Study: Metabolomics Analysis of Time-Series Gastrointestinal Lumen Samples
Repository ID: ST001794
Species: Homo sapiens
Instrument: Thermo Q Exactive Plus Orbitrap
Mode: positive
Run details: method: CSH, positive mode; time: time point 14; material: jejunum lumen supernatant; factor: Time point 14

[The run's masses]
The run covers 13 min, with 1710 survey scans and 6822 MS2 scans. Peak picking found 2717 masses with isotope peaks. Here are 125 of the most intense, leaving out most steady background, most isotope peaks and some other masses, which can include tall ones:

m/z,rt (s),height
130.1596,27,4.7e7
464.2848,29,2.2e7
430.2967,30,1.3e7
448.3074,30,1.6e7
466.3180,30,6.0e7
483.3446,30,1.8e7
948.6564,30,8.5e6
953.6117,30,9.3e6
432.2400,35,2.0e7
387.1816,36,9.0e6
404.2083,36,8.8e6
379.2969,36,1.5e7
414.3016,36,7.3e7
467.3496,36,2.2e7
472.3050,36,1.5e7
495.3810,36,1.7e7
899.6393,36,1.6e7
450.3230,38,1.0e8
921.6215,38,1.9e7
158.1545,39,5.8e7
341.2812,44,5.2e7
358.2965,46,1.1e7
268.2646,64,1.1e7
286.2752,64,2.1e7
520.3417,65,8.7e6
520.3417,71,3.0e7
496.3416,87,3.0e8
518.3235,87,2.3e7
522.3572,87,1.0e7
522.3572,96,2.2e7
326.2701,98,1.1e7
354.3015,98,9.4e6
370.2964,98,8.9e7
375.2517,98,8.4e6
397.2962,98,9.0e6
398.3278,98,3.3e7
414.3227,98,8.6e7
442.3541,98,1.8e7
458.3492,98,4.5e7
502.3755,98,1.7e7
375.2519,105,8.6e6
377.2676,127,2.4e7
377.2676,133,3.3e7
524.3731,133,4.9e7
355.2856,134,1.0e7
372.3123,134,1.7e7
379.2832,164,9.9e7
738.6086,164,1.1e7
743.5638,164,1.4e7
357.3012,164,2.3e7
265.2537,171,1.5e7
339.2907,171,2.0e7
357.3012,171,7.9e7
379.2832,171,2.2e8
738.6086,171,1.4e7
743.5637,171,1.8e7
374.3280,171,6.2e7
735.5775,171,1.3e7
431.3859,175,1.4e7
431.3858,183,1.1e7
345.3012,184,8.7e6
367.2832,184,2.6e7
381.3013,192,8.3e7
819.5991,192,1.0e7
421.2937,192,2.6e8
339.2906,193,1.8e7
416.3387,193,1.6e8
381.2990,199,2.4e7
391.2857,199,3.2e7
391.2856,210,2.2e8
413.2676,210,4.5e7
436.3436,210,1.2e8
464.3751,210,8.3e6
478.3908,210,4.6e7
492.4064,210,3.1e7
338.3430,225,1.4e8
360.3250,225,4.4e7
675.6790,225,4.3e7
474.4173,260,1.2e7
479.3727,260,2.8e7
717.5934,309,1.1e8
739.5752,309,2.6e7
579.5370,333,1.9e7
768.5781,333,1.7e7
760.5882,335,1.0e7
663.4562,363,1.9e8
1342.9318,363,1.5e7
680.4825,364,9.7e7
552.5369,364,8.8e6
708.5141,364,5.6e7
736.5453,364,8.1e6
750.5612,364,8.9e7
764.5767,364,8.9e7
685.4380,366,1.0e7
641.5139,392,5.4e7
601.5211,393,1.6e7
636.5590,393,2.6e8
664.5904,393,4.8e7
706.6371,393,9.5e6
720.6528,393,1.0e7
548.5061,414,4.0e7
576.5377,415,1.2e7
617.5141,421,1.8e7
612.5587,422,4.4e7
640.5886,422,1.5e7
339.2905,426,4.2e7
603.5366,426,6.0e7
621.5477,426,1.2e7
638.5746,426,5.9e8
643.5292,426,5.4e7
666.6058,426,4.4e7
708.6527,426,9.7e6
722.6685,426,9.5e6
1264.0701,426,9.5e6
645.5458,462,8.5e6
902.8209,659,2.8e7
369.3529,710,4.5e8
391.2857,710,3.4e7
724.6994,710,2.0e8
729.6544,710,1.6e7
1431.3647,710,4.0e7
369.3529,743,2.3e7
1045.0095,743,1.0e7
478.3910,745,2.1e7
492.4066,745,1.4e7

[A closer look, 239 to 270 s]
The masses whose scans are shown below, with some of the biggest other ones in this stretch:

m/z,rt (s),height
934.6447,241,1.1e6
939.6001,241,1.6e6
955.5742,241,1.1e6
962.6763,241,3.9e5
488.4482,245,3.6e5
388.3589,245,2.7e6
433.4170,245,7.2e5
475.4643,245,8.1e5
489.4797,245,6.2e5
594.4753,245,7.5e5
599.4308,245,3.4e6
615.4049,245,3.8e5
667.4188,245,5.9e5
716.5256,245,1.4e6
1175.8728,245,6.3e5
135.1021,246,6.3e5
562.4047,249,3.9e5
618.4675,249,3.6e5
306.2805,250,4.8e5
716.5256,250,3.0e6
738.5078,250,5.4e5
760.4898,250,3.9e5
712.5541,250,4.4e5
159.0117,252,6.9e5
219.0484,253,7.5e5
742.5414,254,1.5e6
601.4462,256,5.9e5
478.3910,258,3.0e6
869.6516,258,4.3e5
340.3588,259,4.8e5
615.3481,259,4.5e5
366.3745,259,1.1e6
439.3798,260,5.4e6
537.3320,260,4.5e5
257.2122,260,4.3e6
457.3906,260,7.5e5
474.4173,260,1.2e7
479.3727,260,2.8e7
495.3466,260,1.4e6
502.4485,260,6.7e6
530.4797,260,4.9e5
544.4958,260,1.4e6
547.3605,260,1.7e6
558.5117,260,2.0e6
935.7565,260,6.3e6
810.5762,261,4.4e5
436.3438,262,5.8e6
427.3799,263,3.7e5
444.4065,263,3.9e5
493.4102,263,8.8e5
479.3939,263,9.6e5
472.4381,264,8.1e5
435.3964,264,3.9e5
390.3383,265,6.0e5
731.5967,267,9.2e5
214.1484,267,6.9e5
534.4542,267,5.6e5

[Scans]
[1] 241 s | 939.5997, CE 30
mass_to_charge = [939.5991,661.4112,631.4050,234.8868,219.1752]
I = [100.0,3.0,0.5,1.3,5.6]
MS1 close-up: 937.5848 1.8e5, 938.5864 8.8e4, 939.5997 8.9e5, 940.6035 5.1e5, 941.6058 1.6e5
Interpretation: [M+Na]+ of C56H84O10, probably CC(C)(C)c1cc(CCC(=O)OCC(CO)(COC(=O)CCc2cc(C(C)(C)C)c(O)c(C(C)(C)C)c2)COC(=O)CCc2cc(C(C)(C)C)c(O)c(C(C)(C)C)c2)cc(C(C)(C)C)c1O.
Possible structures for C56H84O10 [M+Na]+ (probability): CC(C)(C)c1cc(CCC(=O)OCC(CO)(COC(=O)CCc2cc(C(C)(C)C)c(O)c(C(C)(C)C)c2)COC(=O)CCc2cc(C(C)(C)C)c(O)c(C(C)(C)C)c2)cc(C(C)(C)C)c1O, p=72%; something else, p=28%
Peak assignments: 219.1752 C15H23O+ from *Cc1cc(C(C)(C)C)c(O)c(C(C)(C)C)c1; 939.5991 precursor

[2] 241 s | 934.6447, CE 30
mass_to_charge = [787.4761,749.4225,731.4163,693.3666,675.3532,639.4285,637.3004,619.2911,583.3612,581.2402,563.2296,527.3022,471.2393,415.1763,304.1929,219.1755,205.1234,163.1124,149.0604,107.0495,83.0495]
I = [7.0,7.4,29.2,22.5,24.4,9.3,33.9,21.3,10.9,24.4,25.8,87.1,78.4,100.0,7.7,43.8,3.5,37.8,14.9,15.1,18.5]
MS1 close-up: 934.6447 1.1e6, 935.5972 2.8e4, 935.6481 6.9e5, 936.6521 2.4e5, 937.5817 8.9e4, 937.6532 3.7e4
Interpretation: Elutes with scan 1, and together they fit one molecule, C56H84O10, as [M+Na]+ there and [M+NH4]+ here. [M+NH4]+ of C56H84O10, probably CC(C)(C)c1cc(CCC(=O)OCC(CO)(COC(=O)CCc2cc(C(C)(C)C)c(O)c(C(C)(C)C)c2)COC(=O)CCc2cc(C(C)(C)C)c(O)c(C(C)(C)C)c2)cc(C(C)(C)C)c1O.
Possible structures for C56H84O10 [M+NH4]+ (probability): CC(C)(C)c1cc(CCC(=O)OCC(CO)(COC(=O)CCc2cc(C(C)(C)C)c(O)c(C(C)(C)C)c2)COC(=O)CCc2cc(C(C)(C)C)c(O)c(C(C)(C)C)c2)cc(C(C)(C)C)c1O, p=74%; something else, p=26%
Peak assignments: 83.0495 C5H7O+; 107.0495 C7H7O+ hydroxybenzyl; 149.0604 C9H9O2+; 163.1124 C11H15O+; 219.1755 C15H23O+ from *Cc1cc(C(C)(C)C)c(O)c(C(C)(C)C)c1; 415.1763 C23H27O7+; 471.2393 C27H35O7+; 527.3022 C31H43O7+; 581.2402 C32H37O10+; 639.4285 C39H59O7+; 693.3666 C40H53O10+

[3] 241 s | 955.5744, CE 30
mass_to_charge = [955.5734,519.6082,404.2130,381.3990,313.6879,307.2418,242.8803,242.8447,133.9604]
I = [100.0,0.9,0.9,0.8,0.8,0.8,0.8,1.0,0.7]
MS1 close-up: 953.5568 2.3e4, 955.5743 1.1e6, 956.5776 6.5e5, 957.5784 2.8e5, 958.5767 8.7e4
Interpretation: Elutes with scan 1, and together they fit one molecule, C56H84O10, as [M+Na]+ there and [M+K]+ here. The ion is then C56H84KO10+.

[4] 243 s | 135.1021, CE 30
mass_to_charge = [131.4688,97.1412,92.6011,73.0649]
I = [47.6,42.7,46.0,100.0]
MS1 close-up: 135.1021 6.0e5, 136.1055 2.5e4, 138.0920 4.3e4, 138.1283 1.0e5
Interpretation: The ion is C6H15O3+. This scan alone may not settle the call. Some main peaks are unassigned, so the spectrum may be mixed.

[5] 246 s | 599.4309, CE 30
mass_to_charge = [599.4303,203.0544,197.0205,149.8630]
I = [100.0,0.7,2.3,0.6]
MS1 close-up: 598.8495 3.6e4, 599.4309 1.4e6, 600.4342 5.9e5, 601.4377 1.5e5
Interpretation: The ion is C35H60NaO6+. This ion alone may not settle the call.

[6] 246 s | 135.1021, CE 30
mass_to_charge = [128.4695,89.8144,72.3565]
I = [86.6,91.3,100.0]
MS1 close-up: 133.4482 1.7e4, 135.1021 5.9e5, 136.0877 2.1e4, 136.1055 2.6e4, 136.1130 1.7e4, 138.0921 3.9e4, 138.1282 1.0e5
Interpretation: The ion is C6H15O3+. This scan alone may not settle the call. Some main peaks are unassigned, so the spectrum may be mixed.

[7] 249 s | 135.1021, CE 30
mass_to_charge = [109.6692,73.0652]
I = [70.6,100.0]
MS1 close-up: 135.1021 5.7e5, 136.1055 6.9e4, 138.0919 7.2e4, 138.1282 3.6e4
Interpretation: Ion C6H15O3+, likely [M+H]+ of C6H14O3; structure open. This scan alone may not settle the call.
Possible structures for C6H14O3 [M+H]+ (probability): 2-(2-Ethoxyethoxy)ethanol, CCOCCOCCO, p=28%; 1-methoxy-2-(methoxymethoxy)propane, COCOC(C)COC, p=6%; something else, p=66%
Peak assignments: 73.0652 C4H9O+ (loss of C2H6O2)

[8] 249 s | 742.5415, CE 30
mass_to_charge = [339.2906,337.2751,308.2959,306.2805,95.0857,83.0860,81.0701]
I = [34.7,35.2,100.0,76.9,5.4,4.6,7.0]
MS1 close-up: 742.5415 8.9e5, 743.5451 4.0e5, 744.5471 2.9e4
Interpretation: Tentatively LNAPE 18:1/N-18:2, CCCCCC=CCC=CCCCCCCCC(=O)NCCOP(=O)(O)OCC(O)COC(=O)CCCCCCCC=CCCCCCCCC or a related isomer (C41H76NO8P, [M+H]+).
Peak assignments: 81.0701 C6H9+; 83.0860 C6H11+; 95.0857 C7H11+; 306.2805 C20H36NO+; 308.2959 C20H38NO+; 337.2751 C21H37O3+; 339.2906 C21H39O3+

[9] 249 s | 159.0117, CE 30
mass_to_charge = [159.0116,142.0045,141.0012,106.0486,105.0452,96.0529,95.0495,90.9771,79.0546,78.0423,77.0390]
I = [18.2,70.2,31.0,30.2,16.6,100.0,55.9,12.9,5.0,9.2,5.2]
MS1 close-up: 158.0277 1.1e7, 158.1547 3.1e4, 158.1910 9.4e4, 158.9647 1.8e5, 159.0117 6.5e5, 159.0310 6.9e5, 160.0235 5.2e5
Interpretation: The ion is C6H7O3S+. Some main peaks are unassigned, so the spectrum may be mixed. The spectrum may be mixed.

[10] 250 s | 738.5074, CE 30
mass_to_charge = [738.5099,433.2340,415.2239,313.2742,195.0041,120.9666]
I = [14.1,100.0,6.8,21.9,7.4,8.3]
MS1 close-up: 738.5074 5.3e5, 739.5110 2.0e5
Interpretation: Likely LNAPE 16:0/N-18:2, CCCCCC=CCC=CCCCCCCCC(=O)NCCOP(=O)(O)OCC(O)COC(=O)CCCCCCCCCCCCCCC or a close isomer (C39H74NO8P, [M+Na]+).
Peak assignments: 195.0041 C3H9NaO6P+; 313.2742 C19H37O3+; 415.2239 C19H37NaO6P+; 433.2340 C19H39NaO7P+; 738.5099 precursor

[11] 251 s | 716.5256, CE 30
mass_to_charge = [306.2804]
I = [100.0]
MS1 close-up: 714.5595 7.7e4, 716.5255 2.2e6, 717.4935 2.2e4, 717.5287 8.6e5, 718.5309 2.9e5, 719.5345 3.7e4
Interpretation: Comes out with scan 10, and together they fit one molecule, C39H74NO8P, as [M+Na]+ there and [M+H]+ here. Tentatively the lipid PE 34:2 (C39H74NO8P, [M+H]+).
Peak assignments: 306.2804 C20H36NO+

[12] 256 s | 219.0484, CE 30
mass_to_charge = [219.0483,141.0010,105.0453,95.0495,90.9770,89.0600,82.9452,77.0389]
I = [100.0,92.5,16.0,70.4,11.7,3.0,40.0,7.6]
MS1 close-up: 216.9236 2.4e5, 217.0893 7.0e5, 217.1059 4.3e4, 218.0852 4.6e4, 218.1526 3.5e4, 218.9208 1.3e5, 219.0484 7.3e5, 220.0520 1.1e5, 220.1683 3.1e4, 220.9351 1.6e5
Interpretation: [M+H]+ of C12H10O2S, probably Diphenylsulfone, O=S(=O)(c1ccccc1)c1ccccc1.
Possible structures for C12H10O2S [M+H]+ (probability): Diphenylsulfone, O=S(=O)(c1ccccc1)c1ccccc1, p=87%; something else, p=13%
Peak assignments: 77.0389 C6H5+ phenyl; 95.0495 C6H7O+; 141.0010 C6H5O2S+ from *S(=O)(=O)c1ccccc1; 219.0483 precursor

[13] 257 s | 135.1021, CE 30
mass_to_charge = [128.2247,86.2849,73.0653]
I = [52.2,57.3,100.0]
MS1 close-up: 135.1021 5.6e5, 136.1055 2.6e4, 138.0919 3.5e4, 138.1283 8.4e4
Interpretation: The ion is C6H15O3+. This scan alone may not settle the call.

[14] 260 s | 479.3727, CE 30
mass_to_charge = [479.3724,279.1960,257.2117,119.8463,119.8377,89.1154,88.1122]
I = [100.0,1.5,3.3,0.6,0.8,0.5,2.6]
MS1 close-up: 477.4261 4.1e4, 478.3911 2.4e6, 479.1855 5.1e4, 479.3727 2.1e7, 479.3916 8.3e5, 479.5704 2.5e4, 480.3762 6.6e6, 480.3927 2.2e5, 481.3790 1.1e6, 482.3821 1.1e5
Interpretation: The ion is C27H52NaO5+. This ion alone may not settle the call.

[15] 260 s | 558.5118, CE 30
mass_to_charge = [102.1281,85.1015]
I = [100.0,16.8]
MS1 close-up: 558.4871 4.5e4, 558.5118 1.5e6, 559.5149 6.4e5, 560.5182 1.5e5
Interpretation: Tentative composition C33H68NO5+. This scan alone may not settle the call.
Peak assignments: 85.1015 C6H13+

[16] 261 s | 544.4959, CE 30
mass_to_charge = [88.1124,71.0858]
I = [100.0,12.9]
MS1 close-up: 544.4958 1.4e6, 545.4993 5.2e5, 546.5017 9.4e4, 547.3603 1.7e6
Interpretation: Tentative composition C32H66NO5+.
Peak assignments: 71.0858 C5H11+; 88.1124 C5H14N+

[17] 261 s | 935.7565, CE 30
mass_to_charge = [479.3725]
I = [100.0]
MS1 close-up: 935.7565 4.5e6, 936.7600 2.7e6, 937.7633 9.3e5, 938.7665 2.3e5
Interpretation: Elutes with scan 14, and the two masses fit one molecule, C27H52O5, as [M+Na]+ there and [2M+Na]+ here. That would make the ion C54H104NaO10+.
Peak assignments: 479.3725 C27H52NaO5+

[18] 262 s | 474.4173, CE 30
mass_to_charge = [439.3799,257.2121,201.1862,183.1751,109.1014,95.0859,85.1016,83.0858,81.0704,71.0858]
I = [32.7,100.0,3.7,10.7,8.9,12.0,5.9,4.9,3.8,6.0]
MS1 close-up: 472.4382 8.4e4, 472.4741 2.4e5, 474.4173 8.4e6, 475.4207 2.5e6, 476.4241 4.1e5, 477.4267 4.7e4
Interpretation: Comes out with scan 14, and together they fit one molecule, C27H52O5, as [M+Na]+ there and [M+NH4]+ here. [M+NH4]+ of DG 12:0_12:0, C27H52O5 (rule-based lipid annotation). Branching and the place of the chain on the backbone are not determined.
Peak assignments: 71.0858 C5H11+; 83.0858 C6H11+; 85.1016 C6H13+; 95.0859 C7H11+; 109.1014 C8H13+; 183.1751 C12H23O+; 257.2121 C15H29O3+; 439.3799 C27H51O4+ (loss of H2O + NH3)

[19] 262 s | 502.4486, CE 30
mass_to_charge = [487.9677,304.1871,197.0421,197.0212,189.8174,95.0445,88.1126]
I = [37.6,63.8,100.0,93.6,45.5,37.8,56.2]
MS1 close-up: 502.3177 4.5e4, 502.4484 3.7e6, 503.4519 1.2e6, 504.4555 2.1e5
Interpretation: Tentative composition C29H60NO5+. This scan alone may not settle the call. Some main peaks are unassigned, so the spectrum may be mixed.

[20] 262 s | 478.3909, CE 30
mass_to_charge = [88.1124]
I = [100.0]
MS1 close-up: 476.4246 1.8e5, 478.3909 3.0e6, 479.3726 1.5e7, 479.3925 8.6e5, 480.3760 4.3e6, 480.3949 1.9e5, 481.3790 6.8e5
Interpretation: Tentative composition C29H52NO4+.
Peak assignments: 88.1124 C5H14N+

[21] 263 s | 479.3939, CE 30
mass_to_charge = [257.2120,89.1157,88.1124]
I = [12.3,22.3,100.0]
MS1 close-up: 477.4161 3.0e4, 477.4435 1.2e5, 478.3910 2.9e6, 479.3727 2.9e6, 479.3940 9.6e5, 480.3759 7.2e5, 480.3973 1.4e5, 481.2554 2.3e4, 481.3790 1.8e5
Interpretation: The ion is C29H52NO4+. Class: Steroids and steroid derivatives. The selected precursor is its M+1 isotope peak. The spectrum may be mixed.

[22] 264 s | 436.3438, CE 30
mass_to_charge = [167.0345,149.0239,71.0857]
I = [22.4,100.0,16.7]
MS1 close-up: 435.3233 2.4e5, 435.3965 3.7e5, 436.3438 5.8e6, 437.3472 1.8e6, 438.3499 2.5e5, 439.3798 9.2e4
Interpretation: Ion C26H46NO4+, likely [M+NH4]+ of C26H42O4; structure open.
Possible structures for C26H42O4 [M+NH4]+ (probability): Dinonyl phthalate, CCCCCCCCCOC(=O)c1ccccc1C(=O)OCCCCCCCCC, p=11%; Octyl decyl phthalate, CCCCCCCCCCOC(=O)c1ccccc1C(=O)OCCCCCCCC, p=5%; 1-O-heptyl 2-O-undecyl benzene-1,2-dicarboxylate, CCCCCCCCCCCOC(=O)c1ccccc1C(=O)OCCCCCCC, p=4%; bis(2-ethylheptyl) benzene-1,2-dicarboxylate, CCCCCC(CC)COC(=O)c1ccccc1C(=O)OCC(CC)CCCCC, p=3%; something else, p=77%
Peak assignments: 71.0857 C5H11+; 149.0239 C8H5O3+; 167.0345 C8H7O4+

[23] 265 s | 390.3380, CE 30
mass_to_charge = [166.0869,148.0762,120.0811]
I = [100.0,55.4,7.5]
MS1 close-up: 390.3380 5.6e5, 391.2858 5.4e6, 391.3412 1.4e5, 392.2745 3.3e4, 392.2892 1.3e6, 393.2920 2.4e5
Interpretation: Ion C25H44NO2+, likely [M+H]+ of C25H43NO2; structure open. Class: Benzene and substituted derivatives.
Peak assignments: 120.0811 C8H10N+; 148.0762 C9H10NO+; 166.0869 C9H12NO2+

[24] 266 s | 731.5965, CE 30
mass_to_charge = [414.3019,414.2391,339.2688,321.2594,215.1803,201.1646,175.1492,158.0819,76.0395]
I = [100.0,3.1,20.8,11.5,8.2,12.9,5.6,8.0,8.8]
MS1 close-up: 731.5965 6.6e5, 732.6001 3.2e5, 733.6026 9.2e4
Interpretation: Ion C44H79N2O6+, likely [M+NH4]+ of C44H75NO6; structure open.
Possible structures for C44H75NO6 [M+NH4]+ (probability): CCCCCCCCC=CCCCCCCCC(=O)OC1CCC2(C)C(C1)CC(O)C1C2CCC2(C)C(C(C)CCC(=O)NCC(=O)O)CCC12 (in silico), p=11%; CCCCCCCCC=CCCCCCCCC(=O)OC1CCC2(C)C(CCC3C2CC(O)C2(C)C(C(C)CCC(=O)NCC(=O)O)CCC32)C1 (in silico), p=4%; CCCCCCC(O)CC=CCCCCCCCC(=O)OC1CC2C(CCC3CCCCC32C)C2CCC(C(C)CCC(=O)NCC(=O)O)C12C (in silico), p=3%; something else, p=82%
Peak assignments: 76.0395 C2H6NO2+; 158.0819 C7H12NO3+; 175.1492 C13H19+; 201.1646 C15H21+; 215.1803 C16H23+; 321.2594 C24H33+; 339.2688 C24H35O+; 414.3019 C26H40NO3+

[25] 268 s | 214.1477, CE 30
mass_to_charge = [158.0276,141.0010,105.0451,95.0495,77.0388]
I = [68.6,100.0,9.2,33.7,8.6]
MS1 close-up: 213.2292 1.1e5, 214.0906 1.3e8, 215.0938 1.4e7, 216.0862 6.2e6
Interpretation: Formula: undetermined. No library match. The spectrum may be mixed.

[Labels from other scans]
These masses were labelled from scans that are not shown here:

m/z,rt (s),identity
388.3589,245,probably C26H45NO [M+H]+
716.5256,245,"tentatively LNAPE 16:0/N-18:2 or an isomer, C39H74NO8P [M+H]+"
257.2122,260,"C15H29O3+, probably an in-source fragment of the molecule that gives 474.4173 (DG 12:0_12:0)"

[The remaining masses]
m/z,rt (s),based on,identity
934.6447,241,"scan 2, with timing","probably [M+NH4]+ of the molecule that gives 939.6001 (C56H84O10), usually a lab contaminant"
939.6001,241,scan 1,"likely CC(C)(C)c1cc(CCC(=O)OCC(CO)(COC(=O)CCc2cc(C(C)(C)C)c(O)c(C(C)(C)C)c2)COC(=O)CCc2cc(C(C)(C)C)c(O)c(C(C)(C)C)c2)cc(C(C)(C)C)c1O, C56H84O10 [M+Na]+, usually a lab contaminant"
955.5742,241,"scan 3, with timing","probably [M+K]+ of the molecule that gives 939.6001 (C56H84O10), usually a lab contaminant"
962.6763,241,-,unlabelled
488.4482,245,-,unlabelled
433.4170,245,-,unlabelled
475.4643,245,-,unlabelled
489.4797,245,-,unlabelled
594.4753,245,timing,probably [M+NH4]+ of the molecule that gives 599.4308 (C35H60O6)
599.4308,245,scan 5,"probably C35H60NaO6+, which with 594.4753, 615.4049 and 1175.8728 fits [M+Na]+ of C35H60O6"
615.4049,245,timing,probably [M+K]+ of the molecule that gives 599.4308 (C35H60O6)
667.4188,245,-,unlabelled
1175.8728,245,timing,probably [2M+Na]+ of the molecule that gives 599.4308 (C35H60O6)
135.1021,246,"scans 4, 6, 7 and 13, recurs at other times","probably C6H14O3 [M+H]+ (perhaps background, or a peak's tail)"
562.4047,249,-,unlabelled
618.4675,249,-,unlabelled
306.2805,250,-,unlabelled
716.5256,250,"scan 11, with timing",probably [M+H]+ of the molecule that gives 738.5078 (likely LNAPE 16:0/N-18:2 or an isomer)
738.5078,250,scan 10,"likely LNAPE 16:0/N-18:2 or an isomer, C39H74NO8P [M+Na]+"
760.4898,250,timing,probably [M+2Na-H]+ of the molecule that gives 738.5078 (likely LNAPE 16:0/N-18:2 or an isomer)
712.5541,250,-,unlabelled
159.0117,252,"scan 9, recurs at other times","probably C6H7O3S+ (the spectrum may be mixed) (perhaps background, or a peak's tail)"
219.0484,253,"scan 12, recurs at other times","likely Diphenylsulfone, C12H10O2S [M+H]+, usually a lab contaminant (perhaps background, or a peak's tail)"
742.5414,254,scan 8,"tentatively LNAPE 18:1/N-18:2 or an isomer, C41H76NO8P [M+H]+"
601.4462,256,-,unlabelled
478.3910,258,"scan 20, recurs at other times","tentatively C29H52NO4+ (perhaps background, or a peak's tail)"
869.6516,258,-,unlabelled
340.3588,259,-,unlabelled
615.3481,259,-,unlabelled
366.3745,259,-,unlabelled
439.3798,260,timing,probably [M+H-H2O]+ of the molecule that gives 474.4173 (DG 12:0_12:0)
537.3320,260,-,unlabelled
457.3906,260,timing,probably [M+H]+ of the molecule that gives 474.4173 (DG 12:0_12:0)
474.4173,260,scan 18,"DG 12:0_12:0, C27H52O5 [M+NH4]+"
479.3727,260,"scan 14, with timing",probably [M+Na]+ of the molecule that gives 474.4173 (DG 12:0_12:0)
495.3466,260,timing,probably [M+K]+ of the molecule that gives 474.4173 (DG 12:0_12:0)
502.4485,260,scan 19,tentatively C29H60NO5+ (the spectrum may be mixed)
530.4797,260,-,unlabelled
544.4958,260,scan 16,tentatively C32H66NO5+
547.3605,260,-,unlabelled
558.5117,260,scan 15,tentatively C33H68NO5+
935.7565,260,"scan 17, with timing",probably [2M+Na]+ of the molecule that gives 474.4173 (DG 12:0_12:0)
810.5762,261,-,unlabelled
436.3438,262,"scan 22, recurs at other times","probably C26H42O4 [M+NH4]+ (perhaps background, or a peak's tail)"
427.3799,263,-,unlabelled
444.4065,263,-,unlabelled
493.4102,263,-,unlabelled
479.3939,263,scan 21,perhaps an isotope peak of C29H52NO4+
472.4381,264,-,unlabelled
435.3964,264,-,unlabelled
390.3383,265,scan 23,probably C25H43NO2 [M+H]+
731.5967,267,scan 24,probably C44H75NO6 [M+NH4]+
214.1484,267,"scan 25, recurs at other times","unlabelled (perhaps background, or a peak's tail)"
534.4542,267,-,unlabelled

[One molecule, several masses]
- At 241 s, 3 masses probably come from one molecule, likely CC(C)(C)c1cc(CCC(=O)OCC(CO)(COC(=O)CCc2cc(C(C)(C)C)c(O)c(C(C)(C)C)c2)COC(=O)CCc2cc(C(C)(C)C)c(O)c(C(C)(C)C)c2)cc(C(C)(C)C)c1O (C56H84O10), usually a lab contaminant: 939.6001 [M+Na]+, 934.6447 [M+NH4]+ and 955.5742 [M+K]+.
- At 245 s, 4 masses probably come from one molecule, C35H60O6: 599.4308 [M+Na]+, 594.4753 [M+NH4]+, 615.4049 [M+K]+ and 1175.8728 [2M+Na]+.
- At 250 s, 3 masses probably come from one molecule, likely LNAPE 16:0/N-18:2 or an isomer (C39H74NO8P): 738.5078 [M+Na]+, 716.5256 [M+H]+ and 760.4898 [M+2Na-H]+.
- At 260 s, 7 masses probably come from one molecule, DG 12:0_12:0 (C27H52O5): 474.4173 [M+NH4]+, 457.3906 [M+H]+, 479.3727 [M+Na]+, 495.3466 [M+K]+, 439.3798 [M+H-H2O]+, 935.7565 [2M+Na]+ and 257.2122 fragment.